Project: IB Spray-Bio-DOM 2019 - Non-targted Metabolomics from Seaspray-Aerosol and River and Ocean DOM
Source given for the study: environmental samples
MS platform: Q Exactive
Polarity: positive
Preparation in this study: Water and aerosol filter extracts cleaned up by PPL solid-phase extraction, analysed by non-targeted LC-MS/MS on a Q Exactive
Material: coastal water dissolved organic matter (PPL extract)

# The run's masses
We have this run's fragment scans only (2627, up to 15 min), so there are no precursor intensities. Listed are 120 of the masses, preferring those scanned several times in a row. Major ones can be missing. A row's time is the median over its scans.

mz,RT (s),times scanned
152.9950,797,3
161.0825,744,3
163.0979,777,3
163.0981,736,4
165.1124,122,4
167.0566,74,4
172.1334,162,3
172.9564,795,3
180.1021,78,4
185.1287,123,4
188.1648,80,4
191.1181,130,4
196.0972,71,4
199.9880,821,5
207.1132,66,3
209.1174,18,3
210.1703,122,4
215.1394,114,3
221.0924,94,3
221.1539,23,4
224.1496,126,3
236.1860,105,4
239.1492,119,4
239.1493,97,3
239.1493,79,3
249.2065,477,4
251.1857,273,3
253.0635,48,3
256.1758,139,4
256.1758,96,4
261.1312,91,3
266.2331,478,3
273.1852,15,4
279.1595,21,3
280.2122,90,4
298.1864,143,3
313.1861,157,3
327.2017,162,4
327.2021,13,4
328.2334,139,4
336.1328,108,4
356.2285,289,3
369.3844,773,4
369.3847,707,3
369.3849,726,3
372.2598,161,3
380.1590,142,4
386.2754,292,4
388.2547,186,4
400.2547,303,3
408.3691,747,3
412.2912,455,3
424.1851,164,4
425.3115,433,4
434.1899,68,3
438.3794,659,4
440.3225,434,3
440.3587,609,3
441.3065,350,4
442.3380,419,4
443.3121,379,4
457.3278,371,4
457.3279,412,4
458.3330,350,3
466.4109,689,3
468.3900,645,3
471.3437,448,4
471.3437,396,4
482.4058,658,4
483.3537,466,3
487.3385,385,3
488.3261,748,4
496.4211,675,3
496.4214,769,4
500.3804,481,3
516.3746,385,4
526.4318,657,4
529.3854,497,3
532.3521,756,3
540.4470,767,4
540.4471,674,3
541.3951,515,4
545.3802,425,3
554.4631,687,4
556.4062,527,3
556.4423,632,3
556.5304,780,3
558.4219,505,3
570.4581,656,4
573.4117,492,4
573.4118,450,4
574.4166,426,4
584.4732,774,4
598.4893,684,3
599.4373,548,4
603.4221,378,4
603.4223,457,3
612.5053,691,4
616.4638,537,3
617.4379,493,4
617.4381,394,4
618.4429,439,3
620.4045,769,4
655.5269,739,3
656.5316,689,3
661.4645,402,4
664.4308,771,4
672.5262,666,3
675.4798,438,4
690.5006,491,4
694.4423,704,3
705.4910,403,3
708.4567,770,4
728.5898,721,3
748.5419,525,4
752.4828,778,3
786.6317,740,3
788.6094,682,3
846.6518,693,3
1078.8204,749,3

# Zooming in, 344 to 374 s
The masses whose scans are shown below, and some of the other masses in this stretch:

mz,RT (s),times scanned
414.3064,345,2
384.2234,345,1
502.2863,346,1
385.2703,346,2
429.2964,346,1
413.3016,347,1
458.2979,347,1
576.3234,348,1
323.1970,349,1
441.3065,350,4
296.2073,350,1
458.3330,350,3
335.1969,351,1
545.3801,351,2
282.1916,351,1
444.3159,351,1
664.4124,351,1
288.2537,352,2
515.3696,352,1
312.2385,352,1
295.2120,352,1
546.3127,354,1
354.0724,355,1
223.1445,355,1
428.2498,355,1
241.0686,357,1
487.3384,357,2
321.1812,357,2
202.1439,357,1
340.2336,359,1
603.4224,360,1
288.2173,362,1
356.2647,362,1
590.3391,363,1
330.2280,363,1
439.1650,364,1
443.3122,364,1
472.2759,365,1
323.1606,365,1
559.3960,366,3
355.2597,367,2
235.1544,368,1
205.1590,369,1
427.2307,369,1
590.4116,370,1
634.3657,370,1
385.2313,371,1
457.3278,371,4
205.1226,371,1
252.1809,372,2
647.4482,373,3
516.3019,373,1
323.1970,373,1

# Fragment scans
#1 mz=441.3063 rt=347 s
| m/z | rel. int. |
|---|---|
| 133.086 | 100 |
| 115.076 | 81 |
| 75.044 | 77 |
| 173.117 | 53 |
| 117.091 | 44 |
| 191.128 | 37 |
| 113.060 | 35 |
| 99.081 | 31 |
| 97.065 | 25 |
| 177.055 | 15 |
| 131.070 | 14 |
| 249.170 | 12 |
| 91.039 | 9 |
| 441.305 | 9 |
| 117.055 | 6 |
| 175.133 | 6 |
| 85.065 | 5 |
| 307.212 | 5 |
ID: Ion C21H45O9+, likely [M+H]+ of C21H44O9; structure open.
Assigned peaks: 441.305 = precursor | 307.212 = C15H31O6+ | 249.170 = C12H25O5+ | 191.128 = C9H19O4+ | 177.055 = C10H9O3+ | 175.133 = C9H19O3+ | 173.117 = C9H17O3+ | 131.070 = C6H11O3+ | 117.091 = C6H13O2+ | 117.055 = C5H9O3+ | 115.076 = C6H11O2+ | 113.060 = C6H9O2+ | 99.081 = C6H11O+ | 97.065 = C6H9O+ | 91.039 = C3H7O3+ | 85.065 = C5H9O+ | 75.044 = C3H7O2+

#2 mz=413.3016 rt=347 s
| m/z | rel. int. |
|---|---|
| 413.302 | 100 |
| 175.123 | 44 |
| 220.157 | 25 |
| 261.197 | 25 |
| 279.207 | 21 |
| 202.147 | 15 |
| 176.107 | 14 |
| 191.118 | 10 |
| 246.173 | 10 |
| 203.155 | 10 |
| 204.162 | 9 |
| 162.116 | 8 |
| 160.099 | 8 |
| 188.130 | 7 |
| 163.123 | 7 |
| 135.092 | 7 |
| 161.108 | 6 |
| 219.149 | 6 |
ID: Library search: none. Ranked ion formulas (unconfirmed): C22H41N2O5+ 0.79. The first would be C22H40N2O5 as [M+H]+. Assuming C22H41N2O5+: assigned product ions: 279.207 C16H27N2O2+, 219.149 C13H19N2O+, 203.155 C13H19N2+, 191.118 C11H15N2O+, 176.107 C11H14NO+, 175.123 C11H15N2+, 163.123 C10H15N2+, 161.108 C10H13N2+, 135.092 C8H11N2+.

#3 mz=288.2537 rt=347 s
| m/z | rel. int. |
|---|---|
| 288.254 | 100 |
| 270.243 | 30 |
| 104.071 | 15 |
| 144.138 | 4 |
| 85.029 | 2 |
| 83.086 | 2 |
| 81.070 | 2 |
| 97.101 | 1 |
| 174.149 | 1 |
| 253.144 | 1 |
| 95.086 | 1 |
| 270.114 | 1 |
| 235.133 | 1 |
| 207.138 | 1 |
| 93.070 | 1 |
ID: Ion C16H34NO3+, likely [M+H]+ of C16H33NO3; structure open.
Candidates for C16H33NO3 [M+H]+, with the chance of each: carboxymethyl-(2-hydroxydodecyl)-dimethylazanium, CCCCCCCCCCC(O)C[N+](C)(C)CC(=O)[O-] 30% | none of these 70%
Assigned peaks: 288.254 = precursor | 270.243 = C16H32NO2+ | 174.149 = C9H20NO2+ | 144.138 = C8H18NO+ | 104.071 = C4H10NO2+ | 97.101 = C7H13+ | 85.029 = C4H5O2+ | 83.086 = C6H11+ | 81.070 = C6H9+

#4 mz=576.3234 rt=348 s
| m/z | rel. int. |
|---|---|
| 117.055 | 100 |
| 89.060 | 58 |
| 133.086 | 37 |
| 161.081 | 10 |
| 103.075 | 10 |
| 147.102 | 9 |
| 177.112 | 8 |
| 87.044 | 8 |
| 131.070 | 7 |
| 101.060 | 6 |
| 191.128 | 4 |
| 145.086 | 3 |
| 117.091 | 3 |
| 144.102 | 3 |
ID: Ion C24H50NO14+, likely [M+NH4]+ of C24H46O14; structure open. Class: Carboxylic acids and derivatives.
Candidates for C24H46O14 [M+NH4]+, with the chance of each: O=C(O)CCOCCOCCOCCOCCOCCOCCOCCOCCOCCOCCC(=O)O 24% | COC(=O)COCCOCCOCCOCCOCCOCCOCCOCCOCCOCC(=O)OC 22% | none of these 54%
Assigned peaks: 177.112 = C8H17O4+ | 161.081 = C7H13O4+ | 147.102 = C7H15O3+ | 131.070 = C6H11O3+ | 117.055 = C5H9O3+ | 103.075 = C5H11O2+ | 101.060 = C5H9O2+ | 89.060 = C4H9O2+ | 87.044 = C4H7O2+

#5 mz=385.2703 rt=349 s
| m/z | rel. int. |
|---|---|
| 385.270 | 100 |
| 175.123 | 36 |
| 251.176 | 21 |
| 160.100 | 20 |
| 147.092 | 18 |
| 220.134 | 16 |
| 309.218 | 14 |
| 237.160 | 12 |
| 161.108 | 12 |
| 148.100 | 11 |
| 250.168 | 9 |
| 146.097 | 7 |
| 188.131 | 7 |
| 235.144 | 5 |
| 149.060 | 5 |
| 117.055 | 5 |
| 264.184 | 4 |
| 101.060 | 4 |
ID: C20H37N2O5+ fits the precursor's mass; [M+H]+ of C20H36N2O5. Structure not assigned.
Assigned peaks: 385.270 = precursor | 309.218 = C17H29N2O3+ | 264.184 = C15H24N2O2+• | 251.176 = C14H23N2O2+ | 250.168 = C14H22N2O2+• | 237.160 = C13H21N2O2+ | 188.131 = C12H16N2+• | 175.123 = C11H15N2+ | 161.108 = C10H13N2+ | 160.100 = C10H12N2+• | 149.060 = C9H9O2+ | 148.100 = C9H12N2+• | 147.092 = C9H11N2+ | 146.097 = C10H12N+ | 117.055 = C5H9O3+ | 101.060 = C5H9O2+

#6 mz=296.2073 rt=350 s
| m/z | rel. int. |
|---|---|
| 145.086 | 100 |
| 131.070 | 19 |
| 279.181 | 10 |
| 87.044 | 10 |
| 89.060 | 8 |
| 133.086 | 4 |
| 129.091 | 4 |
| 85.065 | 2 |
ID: Ion C13H30NO6+, likely [M+NH4]+ of C13H26O6; structure open.
Assigned peaks: 279.181 = C13H27O6+ | 145.086 = C7H13O3+ | 131.070 = C6H11O3+ | 89.060 = C4H9O2+ | 87.044 = C4H7O2+

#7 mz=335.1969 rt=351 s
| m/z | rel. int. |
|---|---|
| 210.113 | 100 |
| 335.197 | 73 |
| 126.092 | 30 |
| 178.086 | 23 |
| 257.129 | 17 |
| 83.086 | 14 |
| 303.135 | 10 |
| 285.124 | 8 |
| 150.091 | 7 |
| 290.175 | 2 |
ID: Ion C18H27N2O4+, likely [M+H]+ of C18H26N2O4; structure open.
Assigned peaks: 335.197 = precursor | 257.129 = C15H17N2O2+ | 210.113 = C11H16NO3+ | 178.086 = C10H12NO2+ | 150.091 = C9H12NO+ | 126.092 = C7H12NO+ | 83.086 = C6H11+

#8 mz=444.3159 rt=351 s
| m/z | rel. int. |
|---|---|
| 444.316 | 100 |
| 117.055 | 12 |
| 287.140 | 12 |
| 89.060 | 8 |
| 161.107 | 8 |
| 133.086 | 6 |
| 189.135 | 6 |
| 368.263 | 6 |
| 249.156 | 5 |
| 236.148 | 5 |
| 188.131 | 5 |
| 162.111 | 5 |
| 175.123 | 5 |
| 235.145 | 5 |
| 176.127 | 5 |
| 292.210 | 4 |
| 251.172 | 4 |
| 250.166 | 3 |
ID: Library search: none. No confident formula. Fragments with one fitting formula: 161.107 C10H13N2+, 117.055 C5H9O3+, 89.060 C4H9O2+.

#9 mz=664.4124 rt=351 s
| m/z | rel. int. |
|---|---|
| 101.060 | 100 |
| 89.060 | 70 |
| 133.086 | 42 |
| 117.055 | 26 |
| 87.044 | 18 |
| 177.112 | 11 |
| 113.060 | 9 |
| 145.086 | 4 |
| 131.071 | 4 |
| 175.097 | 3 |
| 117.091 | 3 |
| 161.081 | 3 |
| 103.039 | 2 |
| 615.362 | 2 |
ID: Ion C29H62NO15+, likely [M+NH4]+ of C29H58O15; structure open.
Candidates for C29H58O15 [M+NH4]+, with the chance of each: CCOC(=O)CCOCCOCCOCCOCCOCCOCCOCCOCCOCCOCCOCCOCCO 43% | OCCOCCOCCOCCOCCOCCOCCOCCOCCOCCOCCOCCOCCOCC1CO1 5% | CC1(C)OCC(COCOCCOCCOCCOCCOCCOCCOCCOCCOCCOCCOCCO)O1 5% | none of these 47%
Assigned peaks: 177.112 = C8H17O4+ | 117.055 = C5H9O3+ | 113.060 = C6H9O2+ | 101.060 = C5H9O2+ | 89.060 = C4H9O2+ | 87.044 = C4H7O2+

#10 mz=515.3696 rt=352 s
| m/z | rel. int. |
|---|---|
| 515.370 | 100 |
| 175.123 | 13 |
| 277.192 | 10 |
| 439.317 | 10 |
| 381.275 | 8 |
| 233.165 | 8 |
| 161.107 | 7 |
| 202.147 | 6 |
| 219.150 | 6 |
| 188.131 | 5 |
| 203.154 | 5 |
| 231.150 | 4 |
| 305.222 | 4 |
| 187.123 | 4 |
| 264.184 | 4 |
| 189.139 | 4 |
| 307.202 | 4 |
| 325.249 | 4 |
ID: Best formula C27H50N2O7 as [M+H]+; not identified further.
Assigned peaks: 515.370 = precursor | 439.317 = C24H43N2O5+ | 381.275 = C21H37N2O4+ | 325.249 = C18H33N2O3+ | 277.192 = C16H25N2O2+ | 264.184 = C15H24N2O2+• | 233.165 = C14H21N2O+ | 231.150 = C14H19N2O+ | 219.150 = C13H19N2O+ | 203.154 = C13H19N2+ | 202.147 = C13H18N2+• | 189.139 = C12H17N2+ | 188.131 = C12H16N2+• | 187.123 = C12H15N2+ | 175.123 = C11H15N2+ | 161.107 = C10H13N2+

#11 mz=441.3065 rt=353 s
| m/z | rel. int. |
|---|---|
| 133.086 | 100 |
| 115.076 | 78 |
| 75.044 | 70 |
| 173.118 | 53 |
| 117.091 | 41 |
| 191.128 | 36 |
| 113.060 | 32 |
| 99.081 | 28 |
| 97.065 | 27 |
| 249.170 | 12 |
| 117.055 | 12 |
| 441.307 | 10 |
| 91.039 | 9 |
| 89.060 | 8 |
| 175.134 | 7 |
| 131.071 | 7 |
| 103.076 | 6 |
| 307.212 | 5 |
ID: Ion C21H45O9+, likely [M+H]+ of C21H44O9; structure open. Class: Organooxygen compounds.
Assigned peaks: 441.307 = precursor | 307.212 = C15H31O6+ | 249.170 = C12H25O5+ | 191.128 = C9H19O4+ | 175.134 = C9H19O3+ | 173.118 = C9H17O3+ | 131.071 = C6H11O3+ | 117.091 = C6H13O2+ | 117.055 = C5H9O3+ | 115.076 = C6H11O2+ | 113.060 = C6H9O2+ | 103.076 = C5H11O2+ | 99.081 = C6H11O+ | 97.065 = C6H9O+ | 91.039 = C3H7O3+ | 89.060 = C4H9O2+ | 75.044 = C3H7O2+

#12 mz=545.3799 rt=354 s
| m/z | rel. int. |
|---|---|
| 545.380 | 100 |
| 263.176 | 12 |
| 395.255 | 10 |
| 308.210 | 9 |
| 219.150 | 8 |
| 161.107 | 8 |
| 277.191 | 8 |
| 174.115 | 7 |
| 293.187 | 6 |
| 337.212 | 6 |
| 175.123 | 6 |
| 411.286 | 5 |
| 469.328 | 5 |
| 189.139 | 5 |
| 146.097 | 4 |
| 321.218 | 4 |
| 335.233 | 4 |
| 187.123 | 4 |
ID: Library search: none. No confident formula. Fragments with one fitting formula: 161.107 C10H13N2+, 146.097 C10H12N+.

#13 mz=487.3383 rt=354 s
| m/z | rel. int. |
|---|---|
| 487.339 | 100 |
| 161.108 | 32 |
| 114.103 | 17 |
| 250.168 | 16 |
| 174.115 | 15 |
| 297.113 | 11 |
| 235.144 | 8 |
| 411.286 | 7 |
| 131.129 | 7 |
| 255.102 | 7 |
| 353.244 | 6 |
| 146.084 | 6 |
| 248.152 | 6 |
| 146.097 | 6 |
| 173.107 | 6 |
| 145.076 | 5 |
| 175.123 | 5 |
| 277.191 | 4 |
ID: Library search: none. No confident formula. Fragments with one fitting formula: 161.108 C10H13N2+, 146.097 C10H12N+, 145.076 C9H9N2+, 131.129 C5H15N4+, 114.103 C5H12N3+.

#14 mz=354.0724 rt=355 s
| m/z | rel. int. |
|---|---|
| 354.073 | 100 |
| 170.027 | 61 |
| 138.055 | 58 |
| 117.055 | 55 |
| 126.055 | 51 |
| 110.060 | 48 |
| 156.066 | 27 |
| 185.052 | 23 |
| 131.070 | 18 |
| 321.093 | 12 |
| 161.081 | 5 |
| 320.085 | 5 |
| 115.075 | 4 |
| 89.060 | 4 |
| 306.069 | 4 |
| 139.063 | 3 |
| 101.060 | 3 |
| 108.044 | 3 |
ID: Tentative: 4'-O-Demethyl pantoprazole sulfide (C15H13F2N3O3S, [M+H]+), COc1c(CSc2nc3ccc(OC(F)F)cc3[nH]2)[nH]ccc1=O, or a close isomer.
Assigned peaks: 354.073 = precursor | 321.093 = C15H13F2N3O3+• | 320.085 = C15H12F2N3O3+ | 306.069 = C14H10F2N3O3+ | 185.052 = C8H7F2N2O+ | 170.027 = C7H8NO2S+ | 138.055 = C7H8NO2+ | 126.055 = C6H8NO2+ | 110.060 = C6H8NO+ | 108.044 = C6H6NO+

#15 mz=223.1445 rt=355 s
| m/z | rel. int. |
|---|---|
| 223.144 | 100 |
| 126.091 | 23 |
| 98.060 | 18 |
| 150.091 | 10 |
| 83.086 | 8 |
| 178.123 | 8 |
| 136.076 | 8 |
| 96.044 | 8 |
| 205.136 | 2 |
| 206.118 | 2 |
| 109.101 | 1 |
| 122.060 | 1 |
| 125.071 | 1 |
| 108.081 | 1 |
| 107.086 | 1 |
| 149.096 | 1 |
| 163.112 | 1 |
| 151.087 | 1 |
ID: Composition C12H19N2O2+; not identified further.
Assigned peaks: 223.144 = precursor | 206.118 = C12H16NO2+ | 178.123 = C11H16NO+ | 150.091 = C9H12NO+ | 136.076 = C8H10NO+ | 126.091 = C7H12NO+ | 125.071 = C6H9N2O+ | 122.060 = C7H8NO+ | 109.101 = C8H13+ | 108.081 = C7H10N+ | 98.060 = C5H8NO+ | 96.044 = C5H6NO+ | 83.086 = C6H11+

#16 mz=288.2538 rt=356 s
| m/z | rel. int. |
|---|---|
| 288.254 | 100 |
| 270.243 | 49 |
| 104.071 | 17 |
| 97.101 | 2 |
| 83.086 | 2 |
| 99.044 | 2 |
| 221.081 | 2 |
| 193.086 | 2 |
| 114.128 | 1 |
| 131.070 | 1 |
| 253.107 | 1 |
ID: Ion C16H34NO3+, likely [M+H]+ of C16H33NO3; structure open.
Candidates for C16H33NO3 [M+H]+, with the chance of each: carboxymethyl-(2-hydroxydodecyl)-dimethylazanium, CCCCCCCCCCC(O)C[N+](C)(C)CC(=O)[O-] 30% | none of these 70%
Assigned peaks: 288.254 = precursor | 270.243 = C16H32NO2+ | 104.071 = C4H10NO2+ | 97.101 = C7H13+ | 83.086 = C6H11+

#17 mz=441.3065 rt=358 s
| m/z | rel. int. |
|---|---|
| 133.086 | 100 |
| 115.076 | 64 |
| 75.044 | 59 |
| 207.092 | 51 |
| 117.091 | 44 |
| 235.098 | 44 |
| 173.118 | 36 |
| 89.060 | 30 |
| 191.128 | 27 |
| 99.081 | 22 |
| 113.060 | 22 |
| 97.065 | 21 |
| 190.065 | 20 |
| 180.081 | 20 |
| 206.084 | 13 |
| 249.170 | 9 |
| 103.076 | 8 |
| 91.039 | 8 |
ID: Composition C21H45O9+; not identified further. Another ion of the same compound would help confirm this.
Assigned peaks: 249.170 = C12H25O5+ | 191.128 = C9H19O4+ | 173.118 = C9H17O3+ | 117.091 = C6H13O2+ | 115.076 = C6H11O2+ | 113.060 = C6H9O2+ | 103.076 = C5H11O2+ | 99.081 = C6H11O+ | 97.065 = C6H9O+ | 91.039 = C3H7O3+ | 89.060 = C4H9O2+ | 75.044 = C3H7O2+

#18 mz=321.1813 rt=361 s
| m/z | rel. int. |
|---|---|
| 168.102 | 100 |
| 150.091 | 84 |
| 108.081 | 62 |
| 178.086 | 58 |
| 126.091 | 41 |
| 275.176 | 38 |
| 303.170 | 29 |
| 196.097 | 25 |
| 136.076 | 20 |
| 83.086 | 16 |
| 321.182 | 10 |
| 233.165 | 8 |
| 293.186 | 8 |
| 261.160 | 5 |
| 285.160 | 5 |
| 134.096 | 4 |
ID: Ion C17H25N2O4+, likely [M+H]+ of C17H24N2O4; structure open.
Assigned peaks: 321.182 = precursor | 303.170 = C17H23N2O3+ | 293.186 = C16H25N2O3+ | 285.160 = C17H21N2O2+ | 275.176 = C16H23N2O2+ | 261.160 = C15H21N2O2+ | 233.165 = C14H21N2O+ | 196.097 = C10H14NO3+ | 178.086 = C10H12NO2+ | 168.102 = C9H14NO2+ | 150.091 = C9H12NO+ | 136.076 = C8H10NO+ | 134.096 = C9H12N+ | 126.091 = C7H12NO+ | 108.081 = C7H10N+ | 83.086 = C6H11+

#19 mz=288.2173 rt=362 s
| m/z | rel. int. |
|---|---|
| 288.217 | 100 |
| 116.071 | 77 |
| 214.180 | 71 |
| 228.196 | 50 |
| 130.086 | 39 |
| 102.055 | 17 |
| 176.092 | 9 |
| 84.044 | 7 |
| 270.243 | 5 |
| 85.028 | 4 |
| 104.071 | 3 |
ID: Composition C15H30NO4+; not identified further.
Assigned peaks: 288.217 = precursor | 228.196 = C13H26NO2+ | 214.180 = C12H24NO2+ | 176.092 = C7H14NO4+ | 130.086 = C6H12NO2+ | 116.071 = C5H10NO2+ | 102.055 = C4H8NO2+ | 85.028 = C4H5O2+ | 84.044 = C4H6NO+

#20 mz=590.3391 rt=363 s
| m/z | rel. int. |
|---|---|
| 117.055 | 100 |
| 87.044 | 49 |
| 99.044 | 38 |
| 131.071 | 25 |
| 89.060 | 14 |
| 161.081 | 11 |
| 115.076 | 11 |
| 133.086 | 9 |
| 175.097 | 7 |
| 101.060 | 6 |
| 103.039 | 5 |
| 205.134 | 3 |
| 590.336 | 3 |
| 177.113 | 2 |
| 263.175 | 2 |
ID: Ion C25H52NO14+, likely [M+NH4]+ of C25H48O14; structure open.
Candidates for C25H48O14 [M+NH4]+, with the chance of each: COC(=O)CCOCCOCCOCCOCCOCCOCCOCCOCCOCCOCCC(=O)O 26% | CC(=O)OCCOCCOCCOCCOCCOCCOCCOCCOCCOCCOCCC(=O)O 5% | COC(=O)CCOCCOCCOCCOCCOCCOCCOCCOCCOCCOCC(=O)OC 3% | none of these 66%
Assigned peaks: 590.336 = precursor | 175.097 = C8H15O4+ | 161.081 = C7H13O4+ | 131.071 = C6H11O3+ | 117.055 = C5H9O3+ | 115.076 = C6H11O2+ | 103.039 = C4H7O3+ | 101.060 = C5H9O2+ | 99.044 = C5H7O2+ | 89.060 = C4H9O2+ | 87.044 = C4H7O2+

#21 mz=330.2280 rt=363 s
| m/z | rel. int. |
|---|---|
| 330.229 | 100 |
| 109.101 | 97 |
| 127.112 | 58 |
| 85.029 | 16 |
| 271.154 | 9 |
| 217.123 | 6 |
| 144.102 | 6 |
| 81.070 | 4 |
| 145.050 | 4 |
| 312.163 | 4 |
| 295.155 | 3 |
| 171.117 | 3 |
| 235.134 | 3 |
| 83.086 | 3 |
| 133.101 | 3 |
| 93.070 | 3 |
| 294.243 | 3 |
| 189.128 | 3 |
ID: Composition C17H32NO5+; not identified further.
Assigned peaks: 330.229 = precursor | 271.154 = C14H23O5+ | 217.123 = C14H17O2+ | 145.050 = C6H9O4+ | 144.102 = C7H14NO2+ | 127.112 = C8H15O+ | 109.101 = C8H13+ | 85.029 = C4H5O2+ | 81.070 = C6H9+

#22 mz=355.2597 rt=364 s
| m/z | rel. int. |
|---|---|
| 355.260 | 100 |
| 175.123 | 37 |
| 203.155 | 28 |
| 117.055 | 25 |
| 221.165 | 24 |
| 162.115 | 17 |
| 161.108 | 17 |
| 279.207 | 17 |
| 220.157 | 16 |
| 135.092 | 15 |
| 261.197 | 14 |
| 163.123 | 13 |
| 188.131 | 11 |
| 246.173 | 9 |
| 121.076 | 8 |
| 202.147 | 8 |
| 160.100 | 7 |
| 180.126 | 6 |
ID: [M+H]+ of C19H34N2O4; a weak lead is Cc1cccc(N(CC(C)O)CC(C)O)c1N(CC(C)O)CC(C)O or something close to it. Class: Benzene and substituted derivatives.
Candidates for C19H34N2O4 [M+H]+, with the chance of each: Cc1cccc(N(CC(C)O)CC(C)O)c1N(CC(C)O)CC(C)O 33% | Cc1ccc(N(CC(C)O)CC(C)O)cc1N(CC(C)O)CC(C)O 5% | none of these 62%
Assigned peaks: 355.260 = precursor | 279.207 = C16H27N2O2+ | 261.197 = C16H25N2O+ | 221.165 = C13H21N2O+ | 220.157 = C13H20N2O+• | 188.131 = C12H16N2+• | 180.126 = C10H16N2O+• | 175.123 = C11H15N2+ | 163.123 = C10H15N2+ | 162.115 = C10H14N2+• | 161.108 = C10H13N2+ | 160.100 = C10H12N2+• | 135.092 = C8H11N2+ | 121.076 = C7H9N2+ | 117.055 = C5H9O3+

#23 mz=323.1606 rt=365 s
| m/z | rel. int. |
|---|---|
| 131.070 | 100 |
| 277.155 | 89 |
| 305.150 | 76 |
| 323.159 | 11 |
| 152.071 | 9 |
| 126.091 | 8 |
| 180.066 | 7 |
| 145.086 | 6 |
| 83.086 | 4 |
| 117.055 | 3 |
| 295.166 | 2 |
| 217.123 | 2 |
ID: Ion C16H23N2O5+, likely [M+H]+ of C16H22N2O5; structure open.
Assigned peaks: 323.159 = precursor | 305.150 = C16H21N2O4+ | 277.155 = C15H21N2O3+ | 180.066 = C9H10NO3+ | 152.071 = C8H10NO2+ | 145.086 = C7H13O3+ | 131.070 = C6H11O3+ | 126.091 = C7H12NO+ | 83.086 = C6H11+

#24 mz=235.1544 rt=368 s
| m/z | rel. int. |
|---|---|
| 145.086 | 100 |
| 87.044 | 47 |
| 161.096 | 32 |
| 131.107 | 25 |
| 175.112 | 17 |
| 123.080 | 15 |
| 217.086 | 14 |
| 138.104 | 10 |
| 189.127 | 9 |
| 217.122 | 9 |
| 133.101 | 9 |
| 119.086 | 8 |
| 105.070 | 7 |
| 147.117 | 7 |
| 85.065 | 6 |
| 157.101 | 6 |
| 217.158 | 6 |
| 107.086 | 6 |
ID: Ion C11H23O5+, likely [M+H]+ of C11H22O5; structure open.
Assigned peaks: 145.086 = C7H13O3+ | 131.107 = C7H15O2+ | 123.080 = C8H11O+ | 119.086 = C9H11+ | 107.086 = C8H11+ | 105.070 = C8H9+ | 87.044 = C4H7O2+ | 85.065 = C5H9O+

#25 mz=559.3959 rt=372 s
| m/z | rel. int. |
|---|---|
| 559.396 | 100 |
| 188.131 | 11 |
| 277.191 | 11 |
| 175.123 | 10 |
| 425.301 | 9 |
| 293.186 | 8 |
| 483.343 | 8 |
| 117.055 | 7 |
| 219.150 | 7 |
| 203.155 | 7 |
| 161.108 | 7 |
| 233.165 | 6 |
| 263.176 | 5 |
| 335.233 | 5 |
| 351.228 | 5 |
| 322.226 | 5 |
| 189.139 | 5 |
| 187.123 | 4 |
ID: Level 4: C29H54N2O8 | [M+H]+.
Assigned peaks: 559.396 = precursor | 483.343 = C26H47N2O6+ | 425.301 = C23H41N2O5+ | 322.226 = C18H30N2O3+• | 293.186 = C16H25N2O3+ | 277.191 = C16H25N2O2+ | 263.176 = C15H23N2O2+ | 233.165 = C14H21N2O+ | 219.150 = C13H19N2O+ | 203.155 = C13H19N2+ | 189.139 = C12H17N2+ | 188.131 = C12H16N2+• | 187.123 = C12H15N2+ | 175.123 = C11H15N2+ | 161.108 = C10H13N2+ | 117.055 = C5H9O3+

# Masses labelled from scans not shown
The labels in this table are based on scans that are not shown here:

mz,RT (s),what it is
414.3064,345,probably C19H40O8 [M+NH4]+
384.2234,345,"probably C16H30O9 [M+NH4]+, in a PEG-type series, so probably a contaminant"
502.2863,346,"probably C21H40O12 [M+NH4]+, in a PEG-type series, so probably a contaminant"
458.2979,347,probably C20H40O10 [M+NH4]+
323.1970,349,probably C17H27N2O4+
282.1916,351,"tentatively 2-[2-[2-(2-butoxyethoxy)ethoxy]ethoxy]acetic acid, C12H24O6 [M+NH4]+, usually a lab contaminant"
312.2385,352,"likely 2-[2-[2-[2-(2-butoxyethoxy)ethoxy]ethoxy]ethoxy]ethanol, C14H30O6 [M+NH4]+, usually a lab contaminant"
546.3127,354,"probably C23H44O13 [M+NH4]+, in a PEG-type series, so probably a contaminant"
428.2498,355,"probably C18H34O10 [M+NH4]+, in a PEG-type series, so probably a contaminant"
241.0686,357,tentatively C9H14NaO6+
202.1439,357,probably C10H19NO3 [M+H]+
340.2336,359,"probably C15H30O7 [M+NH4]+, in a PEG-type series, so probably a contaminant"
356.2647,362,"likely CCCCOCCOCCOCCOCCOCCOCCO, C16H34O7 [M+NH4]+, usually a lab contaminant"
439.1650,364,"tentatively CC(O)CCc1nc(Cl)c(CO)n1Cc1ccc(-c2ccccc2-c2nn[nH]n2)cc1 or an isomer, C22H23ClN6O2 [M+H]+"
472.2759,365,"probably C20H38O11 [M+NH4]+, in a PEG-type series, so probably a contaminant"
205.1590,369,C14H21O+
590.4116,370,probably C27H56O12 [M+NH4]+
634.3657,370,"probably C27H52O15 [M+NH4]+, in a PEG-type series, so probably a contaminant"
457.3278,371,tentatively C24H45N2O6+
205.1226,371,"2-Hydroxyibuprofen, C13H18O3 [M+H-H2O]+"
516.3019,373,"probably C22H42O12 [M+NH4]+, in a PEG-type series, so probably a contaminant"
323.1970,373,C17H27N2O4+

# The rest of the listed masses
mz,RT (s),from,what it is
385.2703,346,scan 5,probably C20H36N2O5 [M+H]+
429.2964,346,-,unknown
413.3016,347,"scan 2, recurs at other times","unknown (perhaps background, or a peak's tail)"
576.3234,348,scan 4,probably C24H46O14 [M+NH4]+
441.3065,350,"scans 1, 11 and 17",probably C21H44O9 [M+H]+
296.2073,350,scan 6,"probably C13H26O6 [M+NH4]+, in a PEG-type series, so probably a contaminant"
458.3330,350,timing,probably [M+NH4]+ of the molecule that gives 441.3065 (C21H44O9)
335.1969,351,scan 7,probably C18H26N2O4 [M+H]+
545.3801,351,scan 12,unknown
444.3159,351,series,"likely a PEG-type polymer or detergent, in a series with steps of C2H4O"
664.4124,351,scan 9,"probably C29H58O15 [M+NH4]+, in a PEG-type series, so probably a contaminant"
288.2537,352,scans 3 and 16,probably C16H33NO3 [M+H]+
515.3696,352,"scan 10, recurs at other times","probably C27H50N2O7 [M+H]+ (perhaps background, or a peak's tail)"
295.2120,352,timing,"probably [M+H]+ of the molecule that gives 312.2385 (C14H30O6), usually a lab contaminant"
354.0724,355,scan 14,"tentatively 4'-O-Demethyl pantoprazole sulfide or an isomer, C15H13F2N3O3S [M+H]+"
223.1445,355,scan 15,C12H19N2O2+
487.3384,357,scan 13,unknown
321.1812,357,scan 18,probably C17H24N2O4 [M+H]+
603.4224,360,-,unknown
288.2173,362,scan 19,C15H30NO4+
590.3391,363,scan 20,"probably C25H48O14 [M+NH4]+, in a PEG-type series, so probably a contaminant"
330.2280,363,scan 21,C17H32NO5+
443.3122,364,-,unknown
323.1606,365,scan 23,probably C16H22N2O5 [M+H]+
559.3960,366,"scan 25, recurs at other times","probably C29H54N2O8 [M+H]+ (perhaps background, or a peak's tail)"
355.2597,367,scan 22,"tentatively Cc1cccc(N(CC(C)O)CC(C)O)c1N(CC(C)O)CC(C)O or an isomer, C19H34N2O4 [M+H]+"
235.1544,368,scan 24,probably C11H22O5 [M+H]+
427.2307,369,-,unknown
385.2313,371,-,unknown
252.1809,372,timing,probably [M+NH4]+ of the molecule that gives 235.1544 (C11H22O5)
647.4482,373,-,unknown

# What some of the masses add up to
- At 350 s, 2 masses probably come from one molecule, C21H44O9: 441.3065 [M+H]+ and 458.3330 [M+NH4]+.
- At 352 s, 2 masses probably come from one molecule, likely 2-[2-[2-[2-(2-butoxyethoxy)ethoxy]ethoxy]ethoxy]ethanol (C14H30O6), usually a lab contaminant: 312.2385 [M+NH4]+ and 295.2120 [M+H]+.
- At 368 s, 2 masses probably come from one molecule, C11H22O5: 235.1544 [M+H]+ and 252.1809 [M+NH4]+.